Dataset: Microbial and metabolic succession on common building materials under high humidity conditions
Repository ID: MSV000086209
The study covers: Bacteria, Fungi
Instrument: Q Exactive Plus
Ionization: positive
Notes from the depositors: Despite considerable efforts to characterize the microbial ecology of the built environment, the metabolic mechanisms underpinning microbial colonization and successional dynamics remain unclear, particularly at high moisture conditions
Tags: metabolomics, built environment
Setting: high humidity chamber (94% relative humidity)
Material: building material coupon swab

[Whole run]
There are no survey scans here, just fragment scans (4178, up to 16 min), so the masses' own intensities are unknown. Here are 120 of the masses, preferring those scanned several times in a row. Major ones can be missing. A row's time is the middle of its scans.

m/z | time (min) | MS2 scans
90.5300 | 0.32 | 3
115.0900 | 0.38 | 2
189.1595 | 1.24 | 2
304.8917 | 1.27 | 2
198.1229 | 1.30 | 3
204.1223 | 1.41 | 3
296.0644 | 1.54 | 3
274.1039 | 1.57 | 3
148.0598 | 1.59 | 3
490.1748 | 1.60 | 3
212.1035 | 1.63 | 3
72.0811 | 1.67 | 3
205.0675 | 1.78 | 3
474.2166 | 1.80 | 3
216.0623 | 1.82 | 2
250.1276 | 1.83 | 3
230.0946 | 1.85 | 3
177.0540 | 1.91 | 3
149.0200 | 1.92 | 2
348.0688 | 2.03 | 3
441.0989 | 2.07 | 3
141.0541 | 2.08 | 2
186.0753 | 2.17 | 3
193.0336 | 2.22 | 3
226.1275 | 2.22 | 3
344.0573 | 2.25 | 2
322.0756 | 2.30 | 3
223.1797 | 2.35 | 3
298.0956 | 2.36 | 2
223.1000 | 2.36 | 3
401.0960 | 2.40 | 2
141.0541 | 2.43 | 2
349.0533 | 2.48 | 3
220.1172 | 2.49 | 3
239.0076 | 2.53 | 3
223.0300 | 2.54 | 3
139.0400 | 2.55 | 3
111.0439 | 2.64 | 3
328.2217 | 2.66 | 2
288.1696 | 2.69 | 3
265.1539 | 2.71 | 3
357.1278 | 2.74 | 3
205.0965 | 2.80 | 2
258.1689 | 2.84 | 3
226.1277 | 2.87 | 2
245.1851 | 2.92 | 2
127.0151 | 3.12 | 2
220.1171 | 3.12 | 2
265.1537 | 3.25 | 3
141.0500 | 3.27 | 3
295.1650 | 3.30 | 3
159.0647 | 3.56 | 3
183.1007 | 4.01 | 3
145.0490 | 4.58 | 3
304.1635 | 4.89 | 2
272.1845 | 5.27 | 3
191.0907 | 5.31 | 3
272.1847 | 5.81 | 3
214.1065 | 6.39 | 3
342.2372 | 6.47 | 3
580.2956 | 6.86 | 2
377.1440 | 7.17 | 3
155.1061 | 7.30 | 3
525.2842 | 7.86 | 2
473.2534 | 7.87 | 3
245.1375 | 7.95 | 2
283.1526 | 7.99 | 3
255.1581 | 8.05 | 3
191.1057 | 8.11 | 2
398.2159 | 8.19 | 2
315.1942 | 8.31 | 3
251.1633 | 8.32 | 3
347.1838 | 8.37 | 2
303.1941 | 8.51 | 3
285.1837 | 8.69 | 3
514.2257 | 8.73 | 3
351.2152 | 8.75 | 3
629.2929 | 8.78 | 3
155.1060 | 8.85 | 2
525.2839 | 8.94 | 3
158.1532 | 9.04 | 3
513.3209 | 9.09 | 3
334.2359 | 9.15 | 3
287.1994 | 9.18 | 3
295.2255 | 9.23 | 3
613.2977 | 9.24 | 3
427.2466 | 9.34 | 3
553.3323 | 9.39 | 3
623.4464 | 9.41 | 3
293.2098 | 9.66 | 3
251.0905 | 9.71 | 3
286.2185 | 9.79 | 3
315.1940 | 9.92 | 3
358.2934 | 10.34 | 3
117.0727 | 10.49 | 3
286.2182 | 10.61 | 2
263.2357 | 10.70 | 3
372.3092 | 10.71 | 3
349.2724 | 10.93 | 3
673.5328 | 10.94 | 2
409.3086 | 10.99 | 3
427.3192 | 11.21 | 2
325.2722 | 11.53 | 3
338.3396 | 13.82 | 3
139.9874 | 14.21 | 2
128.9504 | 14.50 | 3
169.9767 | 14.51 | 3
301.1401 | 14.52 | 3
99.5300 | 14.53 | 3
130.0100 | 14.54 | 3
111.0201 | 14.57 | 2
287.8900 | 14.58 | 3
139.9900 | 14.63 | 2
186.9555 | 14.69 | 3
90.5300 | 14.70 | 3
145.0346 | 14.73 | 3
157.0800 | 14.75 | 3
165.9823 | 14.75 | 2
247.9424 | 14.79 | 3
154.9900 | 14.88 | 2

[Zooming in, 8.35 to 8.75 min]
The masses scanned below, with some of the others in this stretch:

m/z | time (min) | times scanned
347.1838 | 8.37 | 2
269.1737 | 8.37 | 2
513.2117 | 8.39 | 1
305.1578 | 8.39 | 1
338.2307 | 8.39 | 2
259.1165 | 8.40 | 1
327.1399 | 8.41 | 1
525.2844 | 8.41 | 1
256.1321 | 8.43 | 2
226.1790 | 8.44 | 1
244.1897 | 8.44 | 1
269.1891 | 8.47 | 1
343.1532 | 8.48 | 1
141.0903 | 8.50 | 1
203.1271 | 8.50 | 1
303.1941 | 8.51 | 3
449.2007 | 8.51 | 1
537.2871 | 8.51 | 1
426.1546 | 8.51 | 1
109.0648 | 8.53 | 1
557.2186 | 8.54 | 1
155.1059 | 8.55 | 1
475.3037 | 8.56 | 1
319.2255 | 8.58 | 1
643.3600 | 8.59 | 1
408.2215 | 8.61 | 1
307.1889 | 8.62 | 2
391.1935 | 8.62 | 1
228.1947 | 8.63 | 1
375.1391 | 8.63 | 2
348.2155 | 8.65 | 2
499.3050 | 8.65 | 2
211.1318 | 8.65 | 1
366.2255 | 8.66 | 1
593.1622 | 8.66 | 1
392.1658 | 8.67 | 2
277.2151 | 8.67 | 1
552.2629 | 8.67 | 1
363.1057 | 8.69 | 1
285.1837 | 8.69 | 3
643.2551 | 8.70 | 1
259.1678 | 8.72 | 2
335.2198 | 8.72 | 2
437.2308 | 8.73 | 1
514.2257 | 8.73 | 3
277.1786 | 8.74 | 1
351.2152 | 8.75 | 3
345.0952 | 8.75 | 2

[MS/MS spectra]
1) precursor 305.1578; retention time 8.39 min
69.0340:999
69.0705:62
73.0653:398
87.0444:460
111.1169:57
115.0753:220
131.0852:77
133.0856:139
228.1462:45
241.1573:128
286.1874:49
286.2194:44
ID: Ion C14H25O7+, likely [M+H]+ of C14H24O7; structure open. (p = 0.81).
Peak formulas, by exact mass: 133.0856 = C6H13O3+ (C8H12O4 lost); 131.0852 = C10H11+; 115.0753 = C6H11O2+ (C8H14O5 lost); 111.1169 = C8H15+ (C6H10O7 lost); 87.0444 = C4H7O2+; 73.0653 = C4H9O+; 69.0705 = C5H9+; 69.0340 = C4H5O+
Chance of each structure for C14H24O7 [M+H]+: CCOC(=O)CC(C)OC(=O)CC(C)OC(=O)CC(C)O, p=0.35; CCCC(O)CC(=O)OC(C)CC(=O)OC(C)CC(=O)O (in silico), p=0.03; other, p=0.62

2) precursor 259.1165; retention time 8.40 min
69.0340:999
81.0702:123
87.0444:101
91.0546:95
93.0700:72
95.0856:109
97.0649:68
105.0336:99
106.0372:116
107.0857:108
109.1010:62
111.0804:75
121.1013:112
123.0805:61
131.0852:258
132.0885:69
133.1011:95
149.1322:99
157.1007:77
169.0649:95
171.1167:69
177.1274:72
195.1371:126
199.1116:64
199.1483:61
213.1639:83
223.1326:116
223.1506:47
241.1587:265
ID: Ion formula probably C12H19O6+. (p = 0.63).
Peak formulas, by exact mass: 169.0649 = C12H9O+; 133.1011 = C10H13+ (C2H6O6 lost); 131.0852 = C10H11+; 123.0805 = C8H11O+ (C4H8O5 lost); 121.1013 = C9H13+ (C3H6O6 lost); 111.0804 = C7H11O+ (C5H8O5 lost); 109.1010 = C8H13+ (C4H6O6 lost); 107.0857 = C8H11+ (C4H8O6 lost); 105.0336 = C7H5O+; 97.0649 = C6H9O+ (C6H10O5 lost); 95.0856 = C7H11+ (C5H8O6 lost); 93.0700 = C7H9+ (C5H10O6 lost); 91.0546 = C7H7+ (C5H12O6 lost); 87.0444 = C4H7O2+ (C8H12O4 lost); 81.0702 = C6H9+ (C6H10O6 lost); 69.0340 = C4H5O+ (C8H14O5 lost)

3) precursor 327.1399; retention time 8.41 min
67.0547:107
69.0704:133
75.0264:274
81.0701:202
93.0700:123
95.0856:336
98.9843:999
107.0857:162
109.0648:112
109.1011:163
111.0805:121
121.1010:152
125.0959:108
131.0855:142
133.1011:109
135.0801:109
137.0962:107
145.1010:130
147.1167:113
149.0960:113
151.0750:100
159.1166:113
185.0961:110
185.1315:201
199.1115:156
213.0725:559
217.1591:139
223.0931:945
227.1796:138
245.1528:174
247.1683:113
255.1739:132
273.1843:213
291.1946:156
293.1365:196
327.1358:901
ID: Elutes with scan 1, and the two masses fit one molecule, C14H24O7, as [M+H]+ there and [M+Na]+ here. From this scan alone: Fragments with one fitting formula: 159.1166 C12H15+, 149.0960 C10H13O+, 147.1167 C11H15+, 145.1010 C11H13+, 137.0962 C9H13O+, 135.0801 C9H11O+, 133.1011 C10H13+, 131.0855 C10H11+, 125.0959 C8H13O+, 121.1010 C9H13+, 111.0805 C7H11O+, 109.1011 C8H13+, 109.0648 C7H9O+, 107.0857 C8H11+, 95.0856 C7H11+, 93.0700 C7H9+, 81.0701 C6H9+, 69.0704 C5H9+, 67.0547 C5H7+. Formula candidates: C14H24NaO7+, score 0.14. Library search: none.

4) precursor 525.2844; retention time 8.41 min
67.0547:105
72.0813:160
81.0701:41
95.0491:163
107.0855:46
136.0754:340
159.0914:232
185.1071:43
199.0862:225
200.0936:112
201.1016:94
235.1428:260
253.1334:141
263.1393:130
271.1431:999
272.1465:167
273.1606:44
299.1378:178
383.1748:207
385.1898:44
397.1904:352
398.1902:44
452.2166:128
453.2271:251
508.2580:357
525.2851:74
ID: Precursor loses NH3 to 508.2580. Fragments with one fitting formula: 159.0914 C10H11N2+, 136.0754 C8H10NO+, 95.0491 C6H7O+, 72.0813 C4H10N+, 67.0547 C5H7+. Possible markers: 159.0914 (tryptophan immonium), 136.0754 (tyrosine immonium). Formula candidates: C32H37N4O3+, score 0.42. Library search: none.

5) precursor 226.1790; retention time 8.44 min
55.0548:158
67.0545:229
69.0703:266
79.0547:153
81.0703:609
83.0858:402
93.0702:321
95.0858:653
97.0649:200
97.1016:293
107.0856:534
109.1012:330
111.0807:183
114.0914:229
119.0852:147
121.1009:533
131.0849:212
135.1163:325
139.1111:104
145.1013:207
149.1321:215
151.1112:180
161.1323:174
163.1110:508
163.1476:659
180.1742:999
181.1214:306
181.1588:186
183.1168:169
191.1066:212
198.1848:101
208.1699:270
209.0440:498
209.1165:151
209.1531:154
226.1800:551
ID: The ion is C13H24NO2+. (p = 0.98).
Peak formulas, by exact mass: 226.1800 = C13H24NO2+ precursor; 209.1531 = C13H21O2+ (NH3 lost); 208.1699 = C13H22NO+ (H2O lost); 198.1848 = C12H24NO+ (CO lost); 181.1588 = C12H21O+ (CH3NO lost); 181.1214 = C11H17O2+ (C2H7N lost); 180.1742 = C12H22N+ (CH2O2 lost); 163.1476 = C12H19+ (CH5NO2 lost); 163.1110 = C11H15O+; 161.1323 = C12H17+; 151.1112 = C10H15O+ (C3H9NO lost); 149.1321 = C11H17+ (C2H7NO2 lost); 145.1013 = C11H13+; 139.1111 = C9H15O+ (C4H9NO lost); 135.1163 = C10H15+ (C3H9NO2 lost); 131.0849 = C10H11+; 121.1009 = C9H13+ (C4H11NO2 lost); 119.0852 = C9H11+; 114.0914 = C6H12NO+ (C7H12O lost); 111.0807 = C7H11O+ (C6H13NO lost); 109.1012 = C8H13+ (C5H11NO2 lost); 107.0856 = C8H11+ (C5H13NO2 lost); 97.1016 = C7H13+ (C6H11NO2 lost); 97.0649 = C6H9O+ (C7H15NO lost); 95.0858 = C7H11+ (C6H13NO2 lost); 93.0702 = C7H9+ (C6H15NO2 lost); 83.0858 = C6H11+ (C7H13NO2 lost); 81.0703 = C6H9+ (C7H15NO2 lost); 79.0547 = C6H7+ (C7H17NO2 lost); 69.0703 = C5H9+ (C8H15NO2 lost); 67.0545 = C5H7+ (C8H17NO2 lost); 55.0548 = C4H7+ (C9H17NO2 lost)

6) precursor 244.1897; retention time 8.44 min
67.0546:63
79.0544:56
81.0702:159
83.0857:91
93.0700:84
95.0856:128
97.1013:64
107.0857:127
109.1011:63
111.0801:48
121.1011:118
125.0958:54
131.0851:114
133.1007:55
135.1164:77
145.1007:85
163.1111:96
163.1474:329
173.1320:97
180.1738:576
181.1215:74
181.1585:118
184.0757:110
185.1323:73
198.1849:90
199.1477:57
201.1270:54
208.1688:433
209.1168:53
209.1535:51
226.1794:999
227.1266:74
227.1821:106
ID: Ion C13H26NO3+, likely [M+H]+ of C13H25NO3; structure open. (p = 0.95). Likely class: Fatty Acyls.
Peak formulas, by exact mass: 226.1794 = C13H24NO2+ (H2O lost); 209.1535 = C13H21O2+ (H2O + NH3 lost); 208.1688 = C13H22NO+ (2 H2O lost); 198.1849 = C12H24NO+ (CH2O2 lost); 181.1585 = C12H21O+ (CH5NO2 lost); 181.1215 = C11H17O2+; 180.1738 = C12H22N+ (CH2O2 + H2O lost); 173.1320 = C13H17+; 163.1474 = C12H19+; 163.1111 = C11H15O+; 145.1007 = C11H13+; 135.1164 = C10H15+; 133.1007 = C10H13+; 131.0851 = C10H11+; 125.0958 = C8H13O+ (C5H13NO2 lost); 121.1011 = C9H13+; 111.0801 = C7H11O+ (C6H15NO2 lost); 109.1011 = C8H13+ (C5H13NO3 lost); 107.0857 = C8H11+; 97.1013 = C7H13+ (C6H13NO3 lost); 95.0856 = C7H11+ (C6H15NO3 lost); 93.0700 = C7H9+; 83.0857 = C6H11+ (C7H15NO3 lost); 81.0702 = C6H9+ (C7H17NO3 lost); 79.0544 = C6H7+; 67.0546 = C5H7+ (C8H19NO3 lost)
Chance of each structure for C13H25NO3 [M+H]+: 13-amino-13-oxotridecanoic acid, NC(=O)CCCCCCCCCCCC(=O)O (in silico), p=0.21; other, p=0.79

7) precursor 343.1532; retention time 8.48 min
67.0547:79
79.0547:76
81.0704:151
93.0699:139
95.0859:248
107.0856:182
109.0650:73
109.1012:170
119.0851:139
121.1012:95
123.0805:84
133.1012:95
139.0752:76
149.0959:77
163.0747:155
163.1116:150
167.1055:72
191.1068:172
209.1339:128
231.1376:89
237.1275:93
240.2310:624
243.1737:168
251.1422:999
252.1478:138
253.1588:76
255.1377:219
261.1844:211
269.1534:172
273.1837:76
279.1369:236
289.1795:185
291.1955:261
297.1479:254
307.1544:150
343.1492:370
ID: Precursor loses CH2O2 to 297.1479, C2H2O3 to 269.1534. Fragments with one fitting formula: 163.1116 C11H15O+, 149.0959 C10H13O+, 133.1012 C10H13+, 123.0805 C8H11O+, 121.1012 C9H13+, 119.0851 C9H11+, 109.1012 C8H13+, 109.0650 C7H9O+, 107.0856 C8H11+, 95.0859 C7H11+, 93.0699 C7H9+, 81.0704 C6H9+, 79.0547 C6H7+, 67.0547 C5H7+. Formula: undetermined. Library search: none.

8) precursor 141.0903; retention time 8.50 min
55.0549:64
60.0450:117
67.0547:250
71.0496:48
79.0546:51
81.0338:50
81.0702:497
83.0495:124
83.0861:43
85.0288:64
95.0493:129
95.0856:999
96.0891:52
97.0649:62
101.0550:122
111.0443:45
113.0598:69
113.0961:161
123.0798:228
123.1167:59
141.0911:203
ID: Ion C8H13O2+, likely [M+H]+ of C8H12O2; structure open. (p = 0.78).
Peak formulas, by exact mass: 141.0911 = C8H13O2+ precursor; 123.0798 = C8H11O+ (H2O lost); 113.0961 = C7H13O+ (CO lost); 113.0598 = C6H9O2+ (C2H4 lost); 111.0443 = C6H7O2+ (C2H6 lost); 97.0649 = C6H9O+ (C2H4O lost); 95.0856 = C7H11+ (CH2O2 lost); 95.0493 = C6H7O+ (C2H6O lost); 85.0288 = C4H5O2+ (C4H8 lost); 83.0861 = C6H11+ (C2H2O2 lost); 83.0495 = C5H7O+ (C3H6O lost); 81.0702 = C6H9+ (C2H4O2 lost); 81.0338 = C5H5O+ (C3H8O lost); 79.0546 = C6H7+ (C2H6O2 lost); 71.0496 = C4H7O+ (C4H6O lost); 67.0547 = C5H7+ (C3H6O2 lost); 55.0549 = C4H7+ (C4H6O2 lost)

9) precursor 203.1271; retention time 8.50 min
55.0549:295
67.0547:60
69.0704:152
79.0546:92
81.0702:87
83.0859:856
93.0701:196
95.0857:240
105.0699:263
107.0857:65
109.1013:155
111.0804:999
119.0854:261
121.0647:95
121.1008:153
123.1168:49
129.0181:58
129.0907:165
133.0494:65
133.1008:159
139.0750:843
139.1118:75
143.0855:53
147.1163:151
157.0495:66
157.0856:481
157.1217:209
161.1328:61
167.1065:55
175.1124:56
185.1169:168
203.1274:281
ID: Tentatively 8-ethoxy-8-oxooctanoic acid, CCOC(=O)CCCCCCC(=O)O (C10H18O4, [M+H]+). (p = 0.66). Likely class: Fatty Acyls.
Peak formulas, by exact mass: 203.1274 = C10H19O4+ precursor; 185.1169 = C10H17O3+ (H2O lost); 167.1065 = C10H15O2+ (2 H2O lost); 157.1217 = C9H17O2+ (CH2O2 lost); 157.0856 = C8H13O3+ (C2H6O lost); 139.1118 = C9H15O+ (CH2O2 + H2O lost); 139.0750 = C8H11O2+; 133.0494 = C5H9O4+ (C5H10 lost); 129.0907 = C7H13O2+ (C3H6O2 lost); 123.1168 = C9H15+ (CH4O4 lost); 121.1008 = C9H13+; 121.0647 = C8H9O+; 119.0854 = C9H11+; 111.0804 = C7H11O+ (C3H8O3 lost); 109.1013 = C8H13+ (C2H6O4 lost); 107.0857 = C8H11+; 105.0699 = C8H9+; 95.0857 = C7H11+ (C3H8O4 lost); 93.0701 = C7H9+; 83.0859 = C6H11+ (C4H8O4 lost); 81.0702 = C6H9+ (C4H10O4 lost); 79.0546 = C6H7+; 69.0704 = C5H9+ (C5H10O4 lost); 67.0547 = C5H7+ (C5H12O4 lost); 55.0549 = C4H7+ (C6H12O4 lost)
Chance of each structure for C10H18O4 [M+H]+: 8-ethoxy-8-oxooctanoic acid, CCOC(=O)CCCCCCC(=O)O, p=0.66; Sebacic acid, O=C(O)CCCCCCCCC(=O)O, p=0.04; other, p=0.30

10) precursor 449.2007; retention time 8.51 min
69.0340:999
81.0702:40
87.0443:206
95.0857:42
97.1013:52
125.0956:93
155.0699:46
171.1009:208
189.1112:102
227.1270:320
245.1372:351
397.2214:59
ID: Formula candidates: C20H33O11+, score 0.83; C21H29N4O7+, score 0.16. If right, neutral C20H32O11, [M+H]+. Assuming C20H33O11+: fragment formulas: 245.1372 C12H21O5+, 227.1270 C12H19O4+, 189.1112 C9H17O4+, 171.1009 C9H15O3+, 155.0699 C8H11O3+, 125.0956 C8H13O+, 97.1013 C7H13+, 95.0857 C7H11+, 87.0443 C4H7O2+, 81.0702 C6H9+, 69.0340 C4H5O+. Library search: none.

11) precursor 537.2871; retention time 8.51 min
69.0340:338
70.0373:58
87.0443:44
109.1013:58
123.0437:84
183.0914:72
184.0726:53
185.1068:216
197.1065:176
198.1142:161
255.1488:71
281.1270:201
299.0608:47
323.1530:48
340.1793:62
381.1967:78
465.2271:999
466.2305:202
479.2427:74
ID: Fragments with one fitting formula: 109.1013 C8H13+, 69.0340 C4H5O+. Formula: undetermined. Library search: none.

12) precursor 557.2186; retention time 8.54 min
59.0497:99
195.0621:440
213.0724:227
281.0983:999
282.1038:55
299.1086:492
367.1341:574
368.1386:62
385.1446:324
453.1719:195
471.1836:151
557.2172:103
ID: Likely CC(O)CC(=O)OC(C)CC(=O)OC(C)CC(=O)OC(C)CC(=O)OC(C)CC(=O)OC(C)CC(=O)O (C24H38O13, [M+Na]+). (p = 0.79). Likely class: Carboxylic acids and derivatives.
Peak formulas, by exact mass: 557.2172 = C24H38NaO13+ precursor; 453.1719 = C20H30NaO10+ (C4H8O3 lost); 299.1086 = C12H20NaO7+; 281.0983 = C12H18NaO6+; 213.0724 = C8H14NaO5+; 195.0621 = C8H12NaO4+; 59.0497 = C3H7O+
Chance of each structure for C24H38O13 [M+Na]+: CC(O)CC(=O)OC(C)CC(=O)OC(C)CC(=O)OC(C)CC(=O)OC(C)CC(=O)OC(C)CC(=O)O, p=0.79; other, p=0.21

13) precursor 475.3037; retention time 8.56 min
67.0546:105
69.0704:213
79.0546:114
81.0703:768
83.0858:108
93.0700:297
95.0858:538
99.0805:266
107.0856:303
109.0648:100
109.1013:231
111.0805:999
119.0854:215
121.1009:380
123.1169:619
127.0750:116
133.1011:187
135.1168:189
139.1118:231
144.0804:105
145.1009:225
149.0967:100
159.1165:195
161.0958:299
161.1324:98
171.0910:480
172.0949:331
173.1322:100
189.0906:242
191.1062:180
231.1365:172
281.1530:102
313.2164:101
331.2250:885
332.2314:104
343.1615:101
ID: Ion formula probably C28H43O6+. (p = 0.85).
Peak formulas, by exact mass: 331.2250 = C21H31O3+ (C7H12O3 lost); 313.2164 = C21H29O2+ (C7H14O4 lost); 191.1062 = C12H15O2+; 189.0906 = C12H13O2+; 173.1322 = C13H17+; 161.1324 = C12H17+; 161.0958 = C11H13O+; 159.1165 = C12H15+; 149.0967 = C10H13O+; 145.1009 = C11H13+; 139.1118 = C9H15O+; 135.1168 = C10H15+; 133.1011 = C10H13+; 127.0750 = C7H11O2+; 123.1169 = C9H15+; 121.1009 = C9H13+; 119.0854 = C9H11+; 111.0805 = C7H11O+; 109.1013 = C8H13+; 109.0648 = C7H9O+; 107.0856 = C8H11+; 99.0805 = C6H11O+; 95.0858 = C7H11+; 93.0700 = C7H9+; 83.0858 = C6H11+; 81.0703 = C6H9+; 79.0546 = C6H7+; 69.0704 = C5H9+; 67.0546 = C5H7+

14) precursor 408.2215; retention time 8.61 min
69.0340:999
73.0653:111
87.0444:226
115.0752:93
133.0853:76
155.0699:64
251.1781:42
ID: Ion formula probably C18H34NO9+. This scan alone may not settle the call. (p = 0.61).
Peak formulas, by exact mass: 155.0699 = C8H11O3+; 133.0853 = C6H13O3+; 115.0752 = C6H11O2+; 87.0444 = C4H7O2+; 73.0653 = C4H9O+; 69.0340 = C4H5O+

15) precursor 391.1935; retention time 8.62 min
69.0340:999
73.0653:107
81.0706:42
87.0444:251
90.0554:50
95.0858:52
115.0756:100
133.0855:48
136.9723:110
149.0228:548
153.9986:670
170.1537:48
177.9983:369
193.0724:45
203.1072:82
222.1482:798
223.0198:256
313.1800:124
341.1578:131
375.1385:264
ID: Ion formula probably C25H28ClN2+. The call may need more than this one scan. Some main peaks are unassigned, so the spectrum may be mixed.

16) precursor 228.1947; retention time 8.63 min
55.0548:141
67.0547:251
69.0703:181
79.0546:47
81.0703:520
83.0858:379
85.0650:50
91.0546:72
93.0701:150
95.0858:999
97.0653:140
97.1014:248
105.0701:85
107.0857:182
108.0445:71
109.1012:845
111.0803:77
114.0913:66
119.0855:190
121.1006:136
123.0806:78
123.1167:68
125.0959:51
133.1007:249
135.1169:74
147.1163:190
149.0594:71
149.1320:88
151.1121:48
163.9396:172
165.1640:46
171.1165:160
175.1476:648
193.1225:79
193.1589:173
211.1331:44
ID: The ion is C13H26NO2+. (p = 1.00). Likely class: Fatty Acyls.
Peak formulas, by exact mass: 193.1589 = C13H21O+ (H2O + NH3 lost); 175.1476 = C13H19+ (2 H2O + NH3 lost); 165.1640 = C12H21+ (CH5NO2 lost); 151.1121 = C10H15O+; 149.1320 = C11H17+; 147.1163 = C11H15+; 135.1169 = C10H15+; 133.1007 = C10H13+; 125.0959 = C8H13O+ (C5H13NO lost); 123.1167 = C9H15+ (C4H11NO2 lost); 123.0806 = C8H11O+; 121.1006 = C9H13+; 119.0855 = C9H11+; 114.0913 = C6H12NO+ (C7H14O lost); 111.0803 = C7H11O+ (C6H15NO lost); 109.1012 = C8H13+ (C5H13NO2 lost); 107.0857 = C8H11+; 105.0701 = C8H9+; 97.1014 = C7H13+ (C6H13NO2 lost); 97.0653 = C6H9O+ (C7H17NO lost); 95.0858 = C7H11+ (C6H15NO2 lost); 93.0701 = C7H9+; 91.0546 = C7H7+; 85.0650 = C5H9O+ (C8H17NO lost); 83.0858 = C6H11+ (C7H15NO2 lost); 81.0703 = C6H9+ (C7H17NO2 lost); 79.0546 = C6H7+; 69.0703 = C5H9+ (C8H17NO2 lost); 67.0547 = C5H7+ (C8H19NO2 lost); 55.0548 = C4H7+ (C9H19NO2 lost)

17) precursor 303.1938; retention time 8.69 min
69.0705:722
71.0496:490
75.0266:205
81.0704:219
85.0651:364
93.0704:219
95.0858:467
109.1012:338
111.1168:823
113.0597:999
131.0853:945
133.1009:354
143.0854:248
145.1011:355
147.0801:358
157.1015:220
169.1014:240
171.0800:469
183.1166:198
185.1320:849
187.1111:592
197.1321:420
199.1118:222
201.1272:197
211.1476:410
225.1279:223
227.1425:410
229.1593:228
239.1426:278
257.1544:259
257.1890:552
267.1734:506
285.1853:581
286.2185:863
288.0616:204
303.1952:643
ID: Ion C19H27O3+, likely [M+H]+ of C19H26O3; structure open. (p = 0.83).
Peak formulas, by exact mass: 303.1952 = C19H27O3+ precursor; 285.1853 = C19H25O2+ (H2O lost); 267.1734 = C19H23O+ (2 H2O lost); 257.1890 = C18H25O+ (CH2O2 lost); 257.1544 = C17H21O2+ (C2H6O lost); 239.1426 = C17H19O+; 229.1593 = C16H21O+ (C3H6O2 lost); 227.1425 = C16H19O+ (C3H8O2 lost); 225.1279 = C16H17O+; 211.1476 = C16H19+ (C3H8O3 lost); 201.1272 = C14H17O+ (C5H10O2 lost); 199.1118 = C14H15O+ (C5H12O2 lost); 197.1321 = C15H17+ (C4H10O3 lost); 187.1111 = C13H15O+ (C6H12O2 lost); 185.1320 = C14H17+ (C5H10O3 lost); 183.1166 = C14H15+ (C5H12O3 lost); 171.0800 = C12H11O+ (C7H16O2 lost); 169.1014 = C13H13+ (C6H14O3 lost); 157.1015 = C12H13+ (C7H14O3 lost); 147.0801 = C10H11O+ (C9H16O2 lost); 145.1011 = C11H13+ (C8H14O3 lost); 143.0854 = C11H11+ (C8H16O3 lost); 133.1009 = C10H13+ (C9H14O3 lost); 131.0853 = C10H11+ (C9H16O3 lost); 113.0597 = C6H9O2+ (C13H18O lost); 111.1168 = C8H15+ (C11H12O3 lost); 109.1012 = C8H13+ (C11H14O3 lost); 95.0858 = C7H11+; 93.0704 = C7H9+; 85.0651 = C5H9O+; 81.0704 = C6H9+; 71.0496 = C4H7O+; 69.0705 = C5H9+

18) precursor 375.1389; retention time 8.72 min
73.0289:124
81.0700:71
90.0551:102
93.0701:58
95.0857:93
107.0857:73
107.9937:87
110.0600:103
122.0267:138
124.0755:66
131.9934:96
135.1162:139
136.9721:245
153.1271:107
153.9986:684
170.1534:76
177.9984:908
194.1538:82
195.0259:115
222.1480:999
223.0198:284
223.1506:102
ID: Formula candidates: C16H27N2O4S2+, score 0.52; C15H23N2O9+, score 0.28. If right, neutral C16H26N2O4S2, [M+H]+. Assuming C16H27N2O4S2+: fragment formulas: 223.0198 C6H11N2O3S2+, 222.1480 C13H20NO2+, 194.1538 C12H20NO+, 177.9984 C5H8NO2S2+, 170.1534 C10H20NO+, 153.9986 C3H8NO2S2+, 153.1271 C10H17O+, 136.9721 C3H5O2S2+, 135.1162 C10H15+, 131.9934 C4H6NS2+, 124.0755 C7H10NO+, 122.0267 C3H8NO2S+, 110.0600 C6H8NO+, 107.9937 C2H6NS2+, 107.0857 C8H11+, 95.0857 C7H11+, 93.0701 C7H9+, 90.0551 C3H8NO2+, 81.0700 C6H9+, 73.0289 C3H5O2+. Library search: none.

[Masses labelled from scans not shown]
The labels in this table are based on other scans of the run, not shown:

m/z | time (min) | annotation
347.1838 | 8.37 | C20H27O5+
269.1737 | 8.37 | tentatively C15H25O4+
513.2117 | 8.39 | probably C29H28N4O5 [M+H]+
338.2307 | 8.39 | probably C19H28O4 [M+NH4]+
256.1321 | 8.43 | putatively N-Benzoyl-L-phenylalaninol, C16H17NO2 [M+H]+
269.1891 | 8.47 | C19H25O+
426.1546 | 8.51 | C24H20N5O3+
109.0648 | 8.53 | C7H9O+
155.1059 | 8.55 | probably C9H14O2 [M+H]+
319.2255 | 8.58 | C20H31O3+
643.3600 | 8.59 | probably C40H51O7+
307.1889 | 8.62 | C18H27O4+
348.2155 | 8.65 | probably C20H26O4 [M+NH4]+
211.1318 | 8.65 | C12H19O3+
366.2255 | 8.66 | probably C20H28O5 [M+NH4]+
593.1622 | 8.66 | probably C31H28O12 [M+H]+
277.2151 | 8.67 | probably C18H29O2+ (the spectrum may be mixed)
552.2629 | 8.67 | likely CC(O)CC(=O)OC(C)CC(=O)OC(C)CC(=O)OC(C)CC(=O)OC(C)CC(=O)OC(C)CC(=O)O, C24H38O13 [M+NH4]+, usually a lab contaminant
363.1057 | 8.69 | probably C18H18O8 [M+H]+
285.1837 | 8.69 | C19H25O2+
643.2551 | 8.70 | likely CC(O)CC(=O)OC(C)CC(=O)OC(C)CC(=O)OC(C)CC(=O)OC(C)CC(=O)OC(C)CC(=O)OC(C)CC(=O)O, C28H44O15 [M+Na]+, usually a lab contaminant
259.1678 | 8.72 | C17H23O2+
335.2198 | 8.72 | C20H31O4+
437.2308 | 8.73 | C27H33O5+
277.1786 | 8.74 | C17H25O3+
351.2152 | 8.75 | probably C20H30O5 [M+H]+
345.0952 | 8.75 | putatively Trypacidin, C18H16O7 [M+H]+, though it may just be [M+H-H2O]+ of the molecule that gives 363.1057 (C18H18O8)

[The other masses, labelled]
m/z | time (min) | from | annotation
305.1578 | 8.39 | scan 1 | probably C14H24O7 [M+H]+
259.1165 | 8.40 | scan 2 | tentatively C12H19O6+
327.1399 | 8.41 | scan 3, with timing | probably [M+Na]+ of the molecule that gives 305.1578 (C14H24O7)
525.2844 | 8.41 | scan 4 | no label
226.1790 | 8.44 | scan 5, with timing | probably [M+H-H2O]+ of the molecule that gives 244.1897 (C13H25NO3)
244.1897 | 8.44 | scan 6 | probably C13H25NO3 [M+H]+
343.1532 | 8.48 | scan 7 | no label
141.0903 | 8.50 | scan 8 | probably C8H12O2 [M+H]+
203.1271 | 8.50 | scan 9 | tentatively 8-ethoxy-8-oxooctanoic acid, C10H18O4 [M+H]+
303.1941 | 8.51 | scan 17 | probably C19H26O3 [M+H]+
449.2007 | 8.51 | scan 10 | no label
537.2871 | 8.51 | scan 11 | no label
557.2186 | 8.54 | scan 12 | likely CC(O)CC(=O)OC(C)CC(=O)OC(C)CC(=O)OC(C)CC(=O)OC(C)CC(=O)OC(C)CC(=O)O, C24H38O13 [M+Na]+, usually a lab contaminant
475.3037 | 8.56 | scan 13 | tentatively C28H43O6+
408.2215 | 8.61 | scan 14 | tentatively C18H34NO9+
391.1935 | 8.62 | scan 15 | tentatively C25H28ClN2+ (the spectrum may be mixed)
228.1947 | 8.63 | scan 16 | C13H26NO2+
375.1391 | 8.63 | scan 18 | no label
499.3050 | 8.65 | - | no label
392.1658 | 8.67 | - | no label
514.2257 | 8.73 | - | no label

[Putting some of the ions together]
- At 8.39 min, 2 masses probably come from one molecule, C14H24O7: 305.1578 [M+H]+ and 327.1399 [M+Na]+.
- At 8.44 min, 2 masses probably come from one molecule, C13H25NO3: 244.1897 [M+H]+ and 226.1790 [M+H-H2O]+.